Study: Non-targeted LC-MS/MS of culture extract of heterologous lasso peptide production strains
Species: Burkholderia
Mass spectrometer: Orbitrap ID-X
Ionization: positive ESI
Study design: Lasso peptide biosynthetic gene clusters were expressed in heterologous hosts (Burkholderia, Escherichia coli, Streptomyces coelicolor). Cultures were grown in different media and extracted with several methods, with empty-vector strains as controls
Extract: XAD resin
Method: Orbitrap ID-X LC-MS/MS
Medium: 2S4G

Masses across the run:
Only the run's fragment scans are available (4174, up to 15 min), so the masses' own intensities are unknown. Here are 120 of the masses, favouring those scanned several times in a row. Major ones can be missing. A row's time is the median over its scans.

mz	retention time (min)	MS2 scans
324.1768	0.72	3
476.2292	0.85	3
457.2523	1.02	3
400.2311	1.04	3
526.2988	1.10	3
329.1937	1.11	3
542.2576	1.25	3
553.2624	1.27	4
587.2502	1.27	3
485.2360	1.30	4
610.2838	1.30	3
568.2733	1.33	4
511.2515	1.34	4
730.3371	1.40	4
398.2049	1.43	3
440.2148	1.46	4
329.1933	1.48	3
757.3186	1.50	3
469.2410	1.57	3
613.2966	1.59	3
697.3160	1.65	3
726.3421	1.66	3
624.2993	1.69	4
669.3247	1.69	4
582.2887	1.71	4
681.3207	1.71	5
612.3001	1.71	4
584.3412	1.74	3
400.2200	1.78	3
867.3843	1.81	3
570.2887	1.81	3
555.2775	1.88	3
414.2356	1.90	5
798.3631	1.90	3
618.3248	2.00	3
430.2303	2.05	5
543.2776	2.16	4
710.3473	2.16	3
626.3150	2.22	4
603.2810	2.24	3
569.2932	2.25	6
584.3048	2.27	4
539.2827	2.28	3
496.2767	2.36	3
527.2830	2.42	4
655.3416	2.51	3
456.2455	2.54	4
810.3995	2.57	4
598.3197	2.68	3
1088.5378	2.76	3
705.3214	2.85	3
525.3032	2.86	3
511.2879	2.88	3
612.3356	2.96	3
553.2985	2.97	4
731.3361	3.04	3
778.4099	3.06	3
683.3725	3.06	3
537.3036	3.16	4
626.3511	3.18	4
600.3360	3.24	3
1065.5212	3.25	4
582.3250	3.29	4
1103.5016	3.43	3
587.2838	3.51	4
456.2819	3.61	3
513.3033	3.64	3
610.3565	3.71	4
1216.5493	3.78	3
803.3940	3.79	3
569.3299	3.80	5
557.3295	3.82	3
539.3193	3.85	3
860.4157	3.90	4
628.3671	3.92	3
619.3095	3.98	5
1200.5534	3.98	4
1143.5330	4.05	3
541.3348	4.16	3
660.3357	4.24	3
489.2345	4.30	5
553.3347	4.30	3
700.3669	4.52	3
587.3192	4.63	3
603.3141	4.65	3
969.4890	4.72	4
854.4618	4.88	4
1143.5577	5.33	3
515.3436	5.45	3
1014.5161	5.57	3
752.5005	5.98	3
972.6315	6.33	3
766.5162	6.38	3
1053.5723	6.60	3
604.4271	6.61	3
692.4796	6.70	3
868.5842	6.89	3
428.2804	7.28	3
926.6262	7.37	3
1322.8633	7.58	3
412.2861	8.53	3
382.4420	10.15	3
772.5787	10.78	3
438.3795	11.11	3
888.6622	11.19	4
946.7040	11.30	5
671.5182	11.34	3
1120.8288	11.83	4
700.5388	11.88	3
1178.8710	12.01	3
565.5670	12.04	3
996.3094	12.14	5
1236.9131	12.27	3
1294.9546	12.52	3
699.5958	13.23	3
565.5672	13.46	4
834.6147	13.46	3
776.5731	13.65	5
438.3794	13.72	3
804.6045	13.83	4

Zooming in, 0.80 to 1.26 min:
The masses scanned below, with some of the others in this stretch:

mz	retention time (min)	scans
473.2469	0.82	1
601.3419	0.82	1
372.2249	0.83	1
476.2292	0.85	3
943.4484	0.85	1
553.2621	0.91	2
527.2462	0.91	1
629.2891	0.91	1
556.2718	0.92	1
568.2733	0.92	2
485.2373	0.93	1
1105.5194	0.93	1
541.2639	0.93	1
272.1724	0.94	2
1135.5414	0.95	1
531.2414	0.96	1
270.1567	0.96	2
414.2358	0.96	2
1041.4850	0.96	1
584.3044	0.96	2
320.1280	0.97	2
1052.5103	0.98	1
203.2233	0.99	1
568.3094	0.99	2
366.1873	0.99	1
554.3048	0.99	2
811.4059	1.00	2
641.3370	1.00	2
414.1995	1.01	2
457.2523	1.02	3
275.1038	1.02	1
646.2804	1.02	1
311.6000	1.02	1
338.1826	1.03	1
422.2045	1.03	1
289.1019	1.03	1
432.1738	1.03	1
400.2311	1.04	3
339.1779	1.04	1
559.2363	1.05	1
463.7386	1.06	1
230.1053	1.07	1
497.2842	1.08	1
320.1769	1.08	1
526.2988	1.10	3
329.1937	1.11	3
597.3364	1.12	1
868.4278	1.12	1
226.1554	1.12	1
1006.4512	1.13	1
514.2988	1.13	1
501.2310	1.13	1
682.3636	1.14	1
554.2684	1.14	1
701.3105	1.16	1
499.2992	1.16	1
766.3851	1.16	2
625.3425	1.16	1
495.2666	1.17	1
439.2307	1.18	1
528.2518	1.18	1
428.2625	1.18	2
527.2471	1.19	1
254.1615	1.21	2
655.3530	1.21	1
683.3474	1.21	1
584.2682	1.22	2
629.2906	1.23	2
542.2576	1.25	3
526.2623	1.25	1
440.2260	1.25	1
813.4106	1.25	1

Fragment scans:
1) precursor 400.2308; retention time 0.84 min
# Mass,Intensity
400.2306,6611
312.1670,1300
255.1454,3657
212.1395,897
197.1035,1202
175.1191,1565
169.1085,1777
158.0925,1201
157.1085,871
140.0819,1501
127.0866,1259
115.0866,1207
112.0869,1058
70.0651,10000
Ion C16H30N7O5+, likely [M+H]+ of C16H29N7O5; structure open.
Peak assignments: 70.0651 C4H8N+; 112.0869 C5H10N3+; 115.0866 C5H11N2O+; 140.0819 C6H10N3O+; 157.1085 C6H13N4O+; 158.0925 C6H12N3O2+; 169.1085 C7H13N4O+; 175.1191 C6H15N4O2+; 197.1035 C8H13N4O2+; 212.1395 C10H18N3O2+; 255.1454 C11H19N4O3+; 312.1670 C13H22N5O4+ (C3H8N2O lost); 400.2306 precursor

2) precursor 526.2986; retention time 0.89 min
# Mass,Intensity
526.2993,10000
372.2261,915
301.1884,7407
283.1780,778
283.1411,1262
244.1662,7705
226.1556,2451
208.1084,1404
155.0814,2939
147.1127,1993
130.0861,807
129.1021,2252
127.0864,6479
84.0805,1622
Low-mass fragments fit 147.1127 C6H15N2O2+, 130.0861 C6H12NO2+, 129.1021 C6H13N2O+, 84.0805 C5H10N+.

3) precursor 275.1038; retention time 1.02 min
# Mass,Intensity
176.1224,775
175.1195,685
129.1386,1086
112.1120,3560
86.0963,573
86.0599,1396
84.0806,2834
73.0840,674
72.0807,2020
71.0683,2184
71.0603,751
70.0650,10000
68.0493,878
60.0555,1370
Low-mass fragments fit 86.0599 C4H8NO+, 84.0806 C5H10N+, 72.0807 C4H10N+, 71.0603 C3H7N2+, 70.0650 C4H8N+, 68.0493 C4H6N+.

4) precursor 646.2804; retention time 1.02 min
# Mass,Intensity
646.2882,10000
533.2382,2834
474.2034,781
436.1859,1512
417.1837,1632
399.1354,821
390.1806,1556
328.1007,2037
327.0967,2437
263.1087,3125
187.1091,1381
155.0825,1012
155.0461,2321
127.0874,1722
Not annotated.

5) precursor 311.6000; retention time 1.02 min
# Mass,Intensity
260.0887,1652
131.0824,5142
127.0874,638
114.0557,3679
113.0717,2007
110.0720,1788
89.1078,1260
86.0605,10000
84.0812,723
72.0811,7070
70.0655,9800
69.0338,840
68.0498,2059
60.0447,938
Low-mass fragments fit 89.1078 C4H13N2+, 86.0605 C4H8NO+, 84.0812 C5H10N+, 72.0811 C4H10N+, 70.0655 C4H8N+, 69.0338 C4H5O+, 68.0498 C4H6N+, 60.0447 C2H6NO+.

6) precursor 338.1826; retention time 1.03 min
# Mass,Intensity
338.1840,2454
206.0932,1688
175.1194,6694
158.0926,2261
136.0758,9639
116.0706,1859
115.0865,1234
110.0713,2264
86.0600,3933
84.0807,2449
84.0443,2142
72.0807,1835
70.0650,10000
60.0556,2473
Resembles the [M+H]+ spectrum of 2-(2-amino-3-phenylpropanamido)-5-carbamimidamidopentanoic acid (NC(N)=NCCCC(NC(=O)C(N)Cc1ccccc1)C(=O)O, m/z 322.1874); the precursor differs by +O. Formula C15H23N5O4, [M+H]+. The scaffold is a hypothesis.
Peak assignments: 70.0650 C4H8N+; 72.0807 C4H10N+; 86.0600 C4H8NO+; 115.0865 C5H11N2O+; 116.0706 C5H10NO2+; 136.0758 C8H10NO+; 158.0926 C6H12N3O2+; 175.1194 C6H15N4O2+; 206.0932 C10H12N3O2+; 338.1840 precursor

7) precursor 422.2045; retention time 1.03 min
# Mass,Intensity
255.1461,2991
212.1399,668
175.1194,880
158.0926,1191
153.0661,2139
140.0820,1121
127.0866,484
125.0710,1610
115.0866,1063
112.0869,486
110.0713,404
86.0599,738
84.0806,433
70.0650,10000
Ion formula probably C19H28N5O6+. Another ion of the same compound would help confirm this.
Peak assignments: 70.0650 C4H8N+; 84.0806 C5H10N+; 86.0599 C4H8NO+; 110.0713 C5H8N3+; 112.0869 C5H10N3+; 115.0866 C5H11N2O+; 125.0710 C6H9N2O+; 140.0820 C6H10N3O+; 153.0661 C7H9N2O2+; 158.0926 C6H12N3O2+; 175.1194 C6H15N4O2+; 212.1399 C10H18N3O2+; 255.1461 C11H19N4O3+

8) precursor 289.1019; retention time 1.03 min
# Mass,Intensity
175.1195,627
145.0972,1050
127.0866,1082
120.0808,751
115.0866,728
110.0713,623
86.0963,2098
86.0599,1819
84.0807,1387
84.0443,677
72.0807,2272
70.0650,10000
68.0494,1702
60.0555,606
Low-mass fragments fit 145.0972 C6H13N2O2+, 120.0808 C8H10N+, 115.0866 C5H11N2O+, 110.0713 C5H8N3+, 86.0963 C5H12N+, 86.0599 C4H8NO+, 84.0807 C5H10N+, 84.0443 C4H6NO+, 72.0807 C4H10N+, 70.0650 C4H8N+, 68.0494 C4H6N+.

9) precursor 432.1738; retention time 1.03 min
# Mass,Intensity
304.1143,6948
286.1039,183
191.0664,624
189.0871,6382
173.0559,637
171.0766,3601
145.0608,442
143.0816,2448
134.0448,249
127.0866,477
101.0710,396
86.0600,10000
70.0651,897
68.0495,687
Formula candidates: C16H26N5O9+, score 0.14. Low-mass fragments fit 173.0559 C6H9N2O4+, 171.0766 C7H11N2O3+, 143.0816 C6H11N2O2+, 86.0600 C4H8NO+, 70.0651 C4H8N+, 68.0495 C4H6N+.

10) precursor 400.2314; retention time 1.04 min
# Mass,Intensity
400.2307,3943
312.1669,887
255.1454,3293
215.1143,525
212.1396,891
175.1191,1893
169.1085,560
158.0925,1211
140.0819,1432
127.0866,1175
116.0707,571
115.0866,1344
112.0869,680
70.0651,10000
Ion C16H30N7O5+, likely [M+H]+ of C16H29N7O5; structure open. Class: Polypeptides.
Peak assignments: 70.0651 C4H8N+; 112.0869 C5H10N3+; 115.0866 C5H11N2O+; 116.0707 C5H10NO2+; 140.0819 C6H10N3O+; 158.0925 C6H12N3O2+; 169.1085 C7H13N4O+; 175.1191 C6H15N4O2+; 212.1396 C10H18N3O2+; 215.1143 C8H15N4O3+; 255.1454 C11H19N4O3+; 312.1669 C13H22N5O4+ (C3H8N2O lost); 400.2307 precursor

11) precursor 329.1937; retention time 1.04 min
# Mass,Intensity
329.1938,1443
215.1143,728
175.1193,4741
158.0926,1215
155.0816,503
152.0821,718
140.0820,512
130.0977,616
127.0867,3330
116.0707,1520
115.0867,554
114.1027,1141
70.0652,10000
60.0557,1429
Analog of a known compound (CCC(C)C(N)C(=O)N1CCCC1C(=O)NC(CCCN=C(N)N)C(=O)O); mass difference -56.0626, -C4H8. So [M+H]+ of C13H24N6O4. Treat the relationship as a lead only.
Peak assignments: 70.0652 C4H8N+; 114.1027 C5H12N3+; 115.0867 C5H11N2O+; 116.0707 C5H10NO2+; 130.0977 C5H12N3O+; 140.0820 C6H10N3O+; 158.0926 C6H12N3O2+; 175.1193 C6H15N4O2+; 329.1938 precursor

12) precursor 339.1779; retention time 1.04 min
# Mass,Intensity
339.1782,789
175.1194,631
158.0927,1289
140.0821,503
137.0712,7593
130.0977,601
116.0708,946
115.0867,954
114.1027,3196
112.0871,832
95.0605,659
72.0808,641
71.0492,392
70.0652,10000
Ion C14H23N6O4+, likely [M+H]+ of C14H22N6O4; structure open.
Peak assignments: 70.0652 C4H8N+; 72.0808 C4H10N+; 95.0605 C5H7N2+; 112.0871 C5H10N3+; 114.1027 C5H12N3+; 115.0867 C5H11N2O+; 116.0708 C5H10NO2+; 130.0977 C5H12N3O+; 137.0712 C7H9N2O+; 140.0821 C6H10N3O+; 158.0927 C6H12N3O2+; 175.1194 C6H15N4O2+; 339.1782 precursor

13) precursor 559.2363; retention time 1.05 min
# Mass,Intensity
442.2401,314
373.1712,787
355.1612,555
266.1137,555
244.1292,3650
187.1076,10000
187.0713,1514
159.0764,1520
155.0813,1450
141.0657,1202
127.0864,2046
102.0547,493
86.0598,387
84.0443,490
Ion formula probably C22H35N6O11+. Another ion of the same compound would help confirm this.
Peak assignments: 84.0443 C4H6NO+; 102.0547 C4H8NO2+; 141.0657 C6H9N2O2+; 159.0764 C6H11N2O3+; 187.0713 C7H11N2O4+; 187.1076 C8H15N2O3+; 244.1292 C10H18N3O4+; 266.1137 C12H16N3O4+

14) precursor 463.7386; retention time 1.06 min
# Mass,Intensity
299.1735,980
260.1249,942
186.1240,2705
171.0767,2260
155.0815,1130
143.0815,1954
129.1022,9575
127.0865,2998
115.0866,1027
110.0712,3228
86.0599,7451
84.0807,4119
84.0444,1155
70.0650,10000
Low-mass fragments fit 171.0767 C7H11N2O3+, 143.0815 C6H11N2O2+, 129.1022 C6H13N2O+, 115.0866 C5H11N2O+, 110.0712 C5H8N3+, 86.0599 C4H8NO+, 84.0807 C5H10N+, 84.0444 C4H6NO+, 70.0650 C4H8N+.

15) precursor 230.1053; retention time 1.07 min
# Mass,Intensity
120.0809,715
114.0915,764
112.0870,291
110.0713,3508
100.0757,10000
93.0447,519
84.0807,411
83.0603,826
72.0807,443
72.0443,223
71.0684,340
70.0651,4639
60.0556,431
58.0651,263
Low-mass fragments fit 120.0809 C8H10N+, 114.0915 C6H12NO+, 110.0713 C5H8N3+, 100.0757 C5H10NO+, 93.0447 C5H5N2+, 83.0603 C4H7N2+, 70.0651 C4H8N+.

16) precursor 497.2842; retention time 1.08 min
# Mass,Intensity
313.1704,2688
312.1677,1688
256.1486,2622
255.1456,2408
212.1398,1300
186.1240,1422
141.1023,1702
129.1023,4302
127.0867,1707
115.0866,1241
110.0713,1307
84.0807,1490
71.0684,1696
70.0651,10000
[M+H]+ of C21H36N8O6; a weak lead is Enterostatin, CC(N)C(=O)N1CCCC1C(=O)NCC(=O)N1CCCC1C(=O)NC(CCCNC(=N)N)C(=O)O or something close to it.
Peak assignments: 70.0651 C4H8N+; 84.0807 C5H10N+; 110.0713 C5H8N3+; 115.0866 C5H11N2O+; 129.1023 C6H13N2O+; 141.1023 C7H13N2O+; 186.1240 C8H16N3O2+; 212.1398 C10H18N3O2+; 255.1456 C11H19N4O3+; 312.1677 C13H22N5O4+

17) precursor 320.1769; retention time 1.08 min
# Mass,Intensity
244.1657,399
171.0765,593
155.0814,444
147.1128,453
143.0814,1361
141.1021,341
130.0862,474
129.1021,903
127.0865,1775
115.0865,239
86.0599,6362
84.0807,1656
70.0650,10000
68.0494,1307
Formula candidates: C18H27NO2P+, score 0.16. Low-mass fragments fit 171.0765 C7H11N2O3+, 143.0814 C6H11N2O2+, 129.1021 C6H13N2O+, 86.0599 C4H8NO+, 84.0807 C5H10N+, 70.0650 C4H8N+, 68.0494 C4H6N+.

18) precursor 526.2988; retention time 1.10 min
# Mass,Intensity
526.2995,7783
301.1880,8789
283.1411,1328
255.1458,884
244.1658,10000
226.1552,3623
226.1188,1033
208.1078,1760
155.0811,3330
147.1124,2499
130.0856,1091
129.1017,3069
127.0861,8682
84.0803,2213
Low-mass fragments fit 147.1124 C6H15N2O2+, 84.0803 C5H10N+.

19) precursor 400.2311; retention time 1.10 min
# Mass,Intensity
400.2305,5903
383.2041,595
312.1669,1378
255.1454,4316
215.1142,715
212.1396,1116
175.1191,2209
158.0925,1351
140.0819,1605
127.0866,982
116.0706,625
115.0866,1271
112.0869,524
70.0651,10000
Ion C16H30N7O5+, likely [M+H]+ of C16H29N7O5; structure open.
Peak assignments: 70.0651 C4H8N+; 112.0869 C5H10N3+; 115.0866 C5H11N2O+; 116.0706 C5H10NO2+; 140.0819 C6H10N3O+; 158.0925 C6H12N3O2+; 175.1191 C6H15N4O2+; 212.1396 C10H18N3O2+; 215.1142 C8H15N4O3+; 255.1454 C11H19N4O3+; 312.1669 C13H22N5O4+ (C3H8N2O lost); 383.2041 C16H27N6O5+ (NH3 lost); 400.2305 precursor

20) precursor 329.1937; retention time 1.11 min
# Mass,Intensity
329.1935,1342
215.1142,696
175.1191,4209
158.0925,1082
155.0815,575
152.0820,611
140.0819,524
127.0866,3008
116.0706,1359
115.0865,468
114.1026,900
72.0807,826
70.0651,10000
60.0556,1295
Ion C13H25N6O4+, likely [M+H]+ of C13H24N6O4; structure open.
Peak assignments: 70.0651 C4H8N+; 72.0807 C4H10N+; 114.1026 C5H12N3+; 115.0865 C5H11N2O+; 116.0706 C5H10NO2+; 140.0819 C6H10N3O+; 152.0820 C7H10N3O+; 158.0925 C6H12N3O2+; 175.1191 C6H15N4O2+; 215.1142 C8H15N4O3+; 329.1935 precursor
Structure candidates for C13H24N6O4 [M+H]+, most likely first: H-Gly-Pro-Arg-OH, NCC(=O)N1CCCC1C(=O)NC(CCCN=C(N)N)C(=O)O (0.42); prolylglycylarginine, NC(N)=NCCCC(NC(=O)CNC(=O)C1CCCN1)C(=O)O (0.04); not listed (0.54)

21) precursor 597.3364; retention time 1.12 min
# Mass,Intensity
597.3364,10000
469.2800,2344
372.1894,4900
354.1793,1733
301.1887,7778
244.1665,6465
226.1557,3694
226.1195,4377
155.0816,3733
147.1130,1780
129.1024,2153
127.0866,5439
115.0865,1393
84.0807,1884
Low-mass fragments fit 147.1130 C6H15N2O2+, 129.1024 C6H13N2O+, 115.0865 C5H11N2O+, 84.0807 C5H10N+.

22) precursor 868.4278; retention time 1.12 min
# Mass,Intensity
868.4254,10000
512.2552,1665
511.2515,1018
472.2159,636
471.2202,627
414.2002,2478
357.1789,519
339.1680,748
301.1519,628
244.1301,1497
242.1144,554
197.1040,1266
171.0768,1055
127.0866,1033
Low-mass fragments fit 171.0768 C7H11N2O3+.

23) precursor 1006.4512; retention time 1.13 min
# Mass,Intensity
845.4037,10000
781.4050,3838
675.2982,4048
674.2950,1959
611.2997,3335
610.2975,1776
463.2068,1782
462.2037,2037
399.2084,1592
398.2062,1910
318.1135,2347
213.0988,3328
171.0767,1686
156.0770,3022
Low-mass fragments fit 171.0767 C7H11N2O3+, 156.0770 C6H10N3O2+.

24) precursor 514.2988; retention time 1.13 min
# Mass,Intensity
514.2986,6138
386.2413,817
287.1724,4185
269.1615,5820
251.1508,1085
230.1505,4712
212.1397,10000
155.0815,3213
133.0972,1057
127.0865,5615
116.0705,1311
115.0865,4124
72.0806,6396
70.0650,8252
Ion formula probably C22H40N7O7+.
Peak assignments: 70.0650 C4H8N+; 72.0806 C4H10N+; 115.0865 C5H11N2O+; 116.0705 C5H10NO2+; 133.0972 C5H13N2O2+; 212.1397 C10H18N3O2+; 230.1505 C10H20N3O3+; 251.1508 C12H19N4O2+; 269.1615 C12H21N4O3+; 287.1724 C12H23N4O4+; 514.2986 precursor

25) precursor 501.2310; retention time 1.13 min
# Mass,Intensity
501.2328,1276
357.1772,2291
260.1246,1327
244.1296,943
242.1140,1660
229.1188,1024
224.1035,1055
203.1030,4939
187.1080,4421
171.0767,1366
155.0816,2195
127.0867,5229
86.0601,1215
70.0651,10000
Ion formula probably C20H33N6O9+. The call may need more than this one scan.
Peak assignments: 70.0651 C4H8N+; 86.0601 C4H8NO+; 171.0767 C7H11N2O3+; 187.1080 C8H15N2O3+; 203.1030 C8H15N2O4+; 224.1035 C10H14N3O3+; 242.1140 C10H16N3O4+; 244.1296 C10H18N3O4+; 260.1246 C10H18N3O5+; 357.1772 C15H25N4O6+; 501.2328 precursor

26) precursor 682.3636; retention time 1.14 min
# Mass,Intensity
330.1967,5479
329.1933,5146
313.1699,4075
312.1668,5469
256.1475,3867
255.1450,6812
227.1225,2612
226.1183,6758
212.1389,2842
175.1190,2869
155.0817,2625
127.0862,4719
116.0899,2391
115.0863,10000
Ion formula probably C28H48N11O9+. Another ion of the same compound would help confirm this.
Peak assignments: 115.0863 C5H11N2O+; 175.1190 C6H15N4O2+; 212.1389 C10H18N3O2+; 226.1183 C10H16N3O3+; 330.1967 C22H24N3+

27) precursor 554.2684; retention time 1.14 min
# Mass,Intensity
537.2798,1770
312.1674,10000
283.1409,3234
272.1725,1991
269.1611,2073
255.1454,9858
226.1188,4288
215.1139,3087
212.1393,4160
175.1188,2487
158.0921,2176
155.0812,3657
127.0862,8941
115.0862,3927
Low-mass fragments fit 158.0921 C6H12N3O2+, 115.0862 C5H11N2O+.

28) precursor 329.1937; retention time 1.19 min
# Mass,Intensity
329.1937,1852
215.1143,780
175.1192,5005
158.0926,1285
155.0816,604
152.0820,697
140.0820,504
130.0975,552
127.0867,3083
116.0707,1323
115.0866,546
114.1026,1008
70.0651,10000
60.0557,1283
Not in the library, but it fragments like a known compound (CCC(C)C(N)C(=O)N1CCCC1C(=O)NC(CCCN=C(N)N)C(=O)O) offset by -56.0626 = -C4H8. Likely C13H24N6O4, observed as [M+H]+. The scaffold is a hypothesis.
Peak assignments: 70.0651 C4H8N+; 114.1026 C5H12N3+; 115.0866 C5H11N2O+; 116.0707 C5H10NO2+; 130.0975 C5H12N3O+; 140.0820 C6H10N3O+; 158.0926 C6H12N3O2+; 175.1192 C6H15N4O2+; 329.1937 precursor

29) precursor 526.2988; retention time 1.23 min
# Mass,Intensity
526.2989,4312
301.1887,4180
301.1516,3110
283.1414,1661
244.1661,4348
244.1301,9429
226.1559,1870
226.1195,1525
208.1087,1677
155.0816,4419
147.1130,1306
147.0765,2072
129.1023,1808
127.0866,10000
Low-mass fragments fit 147.1130 C6H15N2O2+, 147.0765 C5H11N2O3+, 129.1023 C6H13N2O+.

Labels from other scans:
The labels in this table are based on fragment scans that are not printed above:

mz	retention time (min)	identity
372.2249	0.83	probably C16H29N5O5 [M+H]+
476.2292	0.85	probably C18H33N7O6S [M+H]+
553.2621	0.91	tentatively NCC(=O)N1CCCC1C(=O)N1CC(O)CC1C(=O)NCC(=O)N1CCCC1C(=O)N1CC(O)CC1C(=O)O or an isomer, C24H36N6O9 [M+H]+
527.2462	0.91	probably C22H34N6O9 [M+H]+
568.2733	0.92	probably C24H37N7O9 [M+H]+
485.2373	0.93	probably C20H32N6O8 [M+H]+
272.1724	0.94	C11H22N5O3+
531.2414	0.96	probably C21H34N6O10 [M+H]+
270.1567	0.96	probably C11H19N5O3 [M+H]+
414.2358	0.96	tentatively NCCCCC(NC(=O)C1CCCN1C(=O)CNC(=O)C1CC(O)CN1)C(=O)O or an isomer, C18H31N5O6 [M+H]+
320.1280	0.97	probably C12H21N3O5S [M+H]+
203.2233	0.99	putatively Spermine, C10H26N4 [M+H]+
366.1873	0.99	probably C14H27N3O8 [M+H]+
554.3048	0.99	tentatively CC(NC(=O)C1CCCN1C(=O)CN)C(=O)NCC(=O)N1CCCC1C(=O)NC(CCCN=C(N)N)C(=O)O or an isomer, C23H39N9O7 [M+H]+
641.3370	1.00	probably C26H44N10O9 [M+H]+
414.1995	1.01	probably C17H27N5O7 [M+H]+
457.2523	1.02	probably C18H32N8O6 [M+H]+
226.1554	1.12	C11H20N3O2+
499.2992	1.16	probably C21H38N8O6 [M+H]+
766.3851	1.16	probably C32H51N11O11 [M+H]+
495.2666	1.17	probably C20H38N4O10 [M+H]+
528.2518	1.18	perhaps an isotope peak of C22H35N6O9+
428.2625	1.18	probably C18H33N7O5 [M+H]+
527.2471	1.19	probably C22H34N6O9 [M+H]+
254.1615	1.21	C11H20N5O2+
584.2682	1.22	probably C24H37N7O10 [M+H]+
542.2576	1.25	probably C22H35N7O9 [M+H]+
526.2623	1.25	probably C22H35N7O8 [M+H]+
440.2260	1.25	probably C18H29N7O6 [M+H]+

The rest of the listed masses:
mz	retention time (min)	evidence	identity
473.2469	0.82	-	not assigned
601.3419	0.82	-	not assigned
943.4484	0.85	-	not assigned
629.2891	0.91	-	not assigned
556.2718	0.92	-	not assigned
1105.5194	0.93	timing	probably [2M+H]+ of the molecule that gives 553.2621 (C24H36N6O9)
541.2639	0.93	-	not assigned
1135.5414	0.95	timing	probably [2M+H]+ of the molecule that gives 568.2733 (C24H37N7O9)
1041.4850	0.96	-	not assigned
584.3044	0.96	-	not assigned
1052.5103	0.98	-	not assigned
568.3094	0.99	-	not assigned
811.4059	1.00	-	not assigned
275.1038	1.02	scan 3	not assigned
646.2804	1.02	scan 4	not assigned
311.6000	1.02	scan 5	not assigned
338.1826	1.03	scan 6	probably C15H23N5O4 [M+H]+
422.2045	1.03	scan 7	tentatively C19H28N5O6+
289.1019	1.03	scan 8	not assigned
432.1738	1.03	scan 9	not assigned
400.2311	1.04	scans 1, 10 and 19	probably C16H29N7O5 [M+H]+
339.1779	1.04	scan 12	probably C14H22N6O4 [M+H]+
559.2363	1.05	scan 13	tentatively C22H35N6O11+
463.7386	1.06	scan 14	not assigned
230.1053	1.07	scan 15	not assigned
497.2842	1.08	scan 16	tentatively Enterostatin or an isomer, C21H36N8O6 [M+H]+
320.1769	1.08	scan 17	not assigned
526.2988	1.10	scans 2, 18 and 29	not assigned
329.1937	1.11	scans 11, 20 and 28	probably C13H24N6O4 [M+H]+
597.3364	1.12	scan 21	not assigned
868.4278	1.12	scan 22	not assigned
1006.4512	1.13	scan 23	not assigned
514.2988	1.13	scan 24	tentatively C22H40N7O7+
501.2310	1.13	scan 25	tentatively C20H33N6O9+
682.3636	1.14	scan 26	tentatively C28H48N11O9+
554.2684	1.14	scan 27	not assigned
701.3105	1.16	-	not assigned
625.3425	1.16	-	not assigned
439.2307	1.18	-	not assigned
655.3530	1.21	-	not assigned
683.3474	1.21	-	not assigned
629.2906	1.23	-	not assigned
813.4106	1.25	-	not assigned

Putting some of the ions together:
- At 0.91 min, 2 masses probably come from one molecule, tentatively NCC(=O)N1CCCC1C(=O)N1CC(O)CC1C(=O)NCC(=O)N1CCCC1C(=O)N1CC(O)CC1C(=O)O or an isomer (C24H36N6O9): 553.2621 [M+H]+ and 1105.5194 [2M+H]+.
- At 0.92 min, 2 masses probably come from one molecule, C24H37N7O9: 568.2733 [M+H]+ and 1135.5414 [2M+H]+.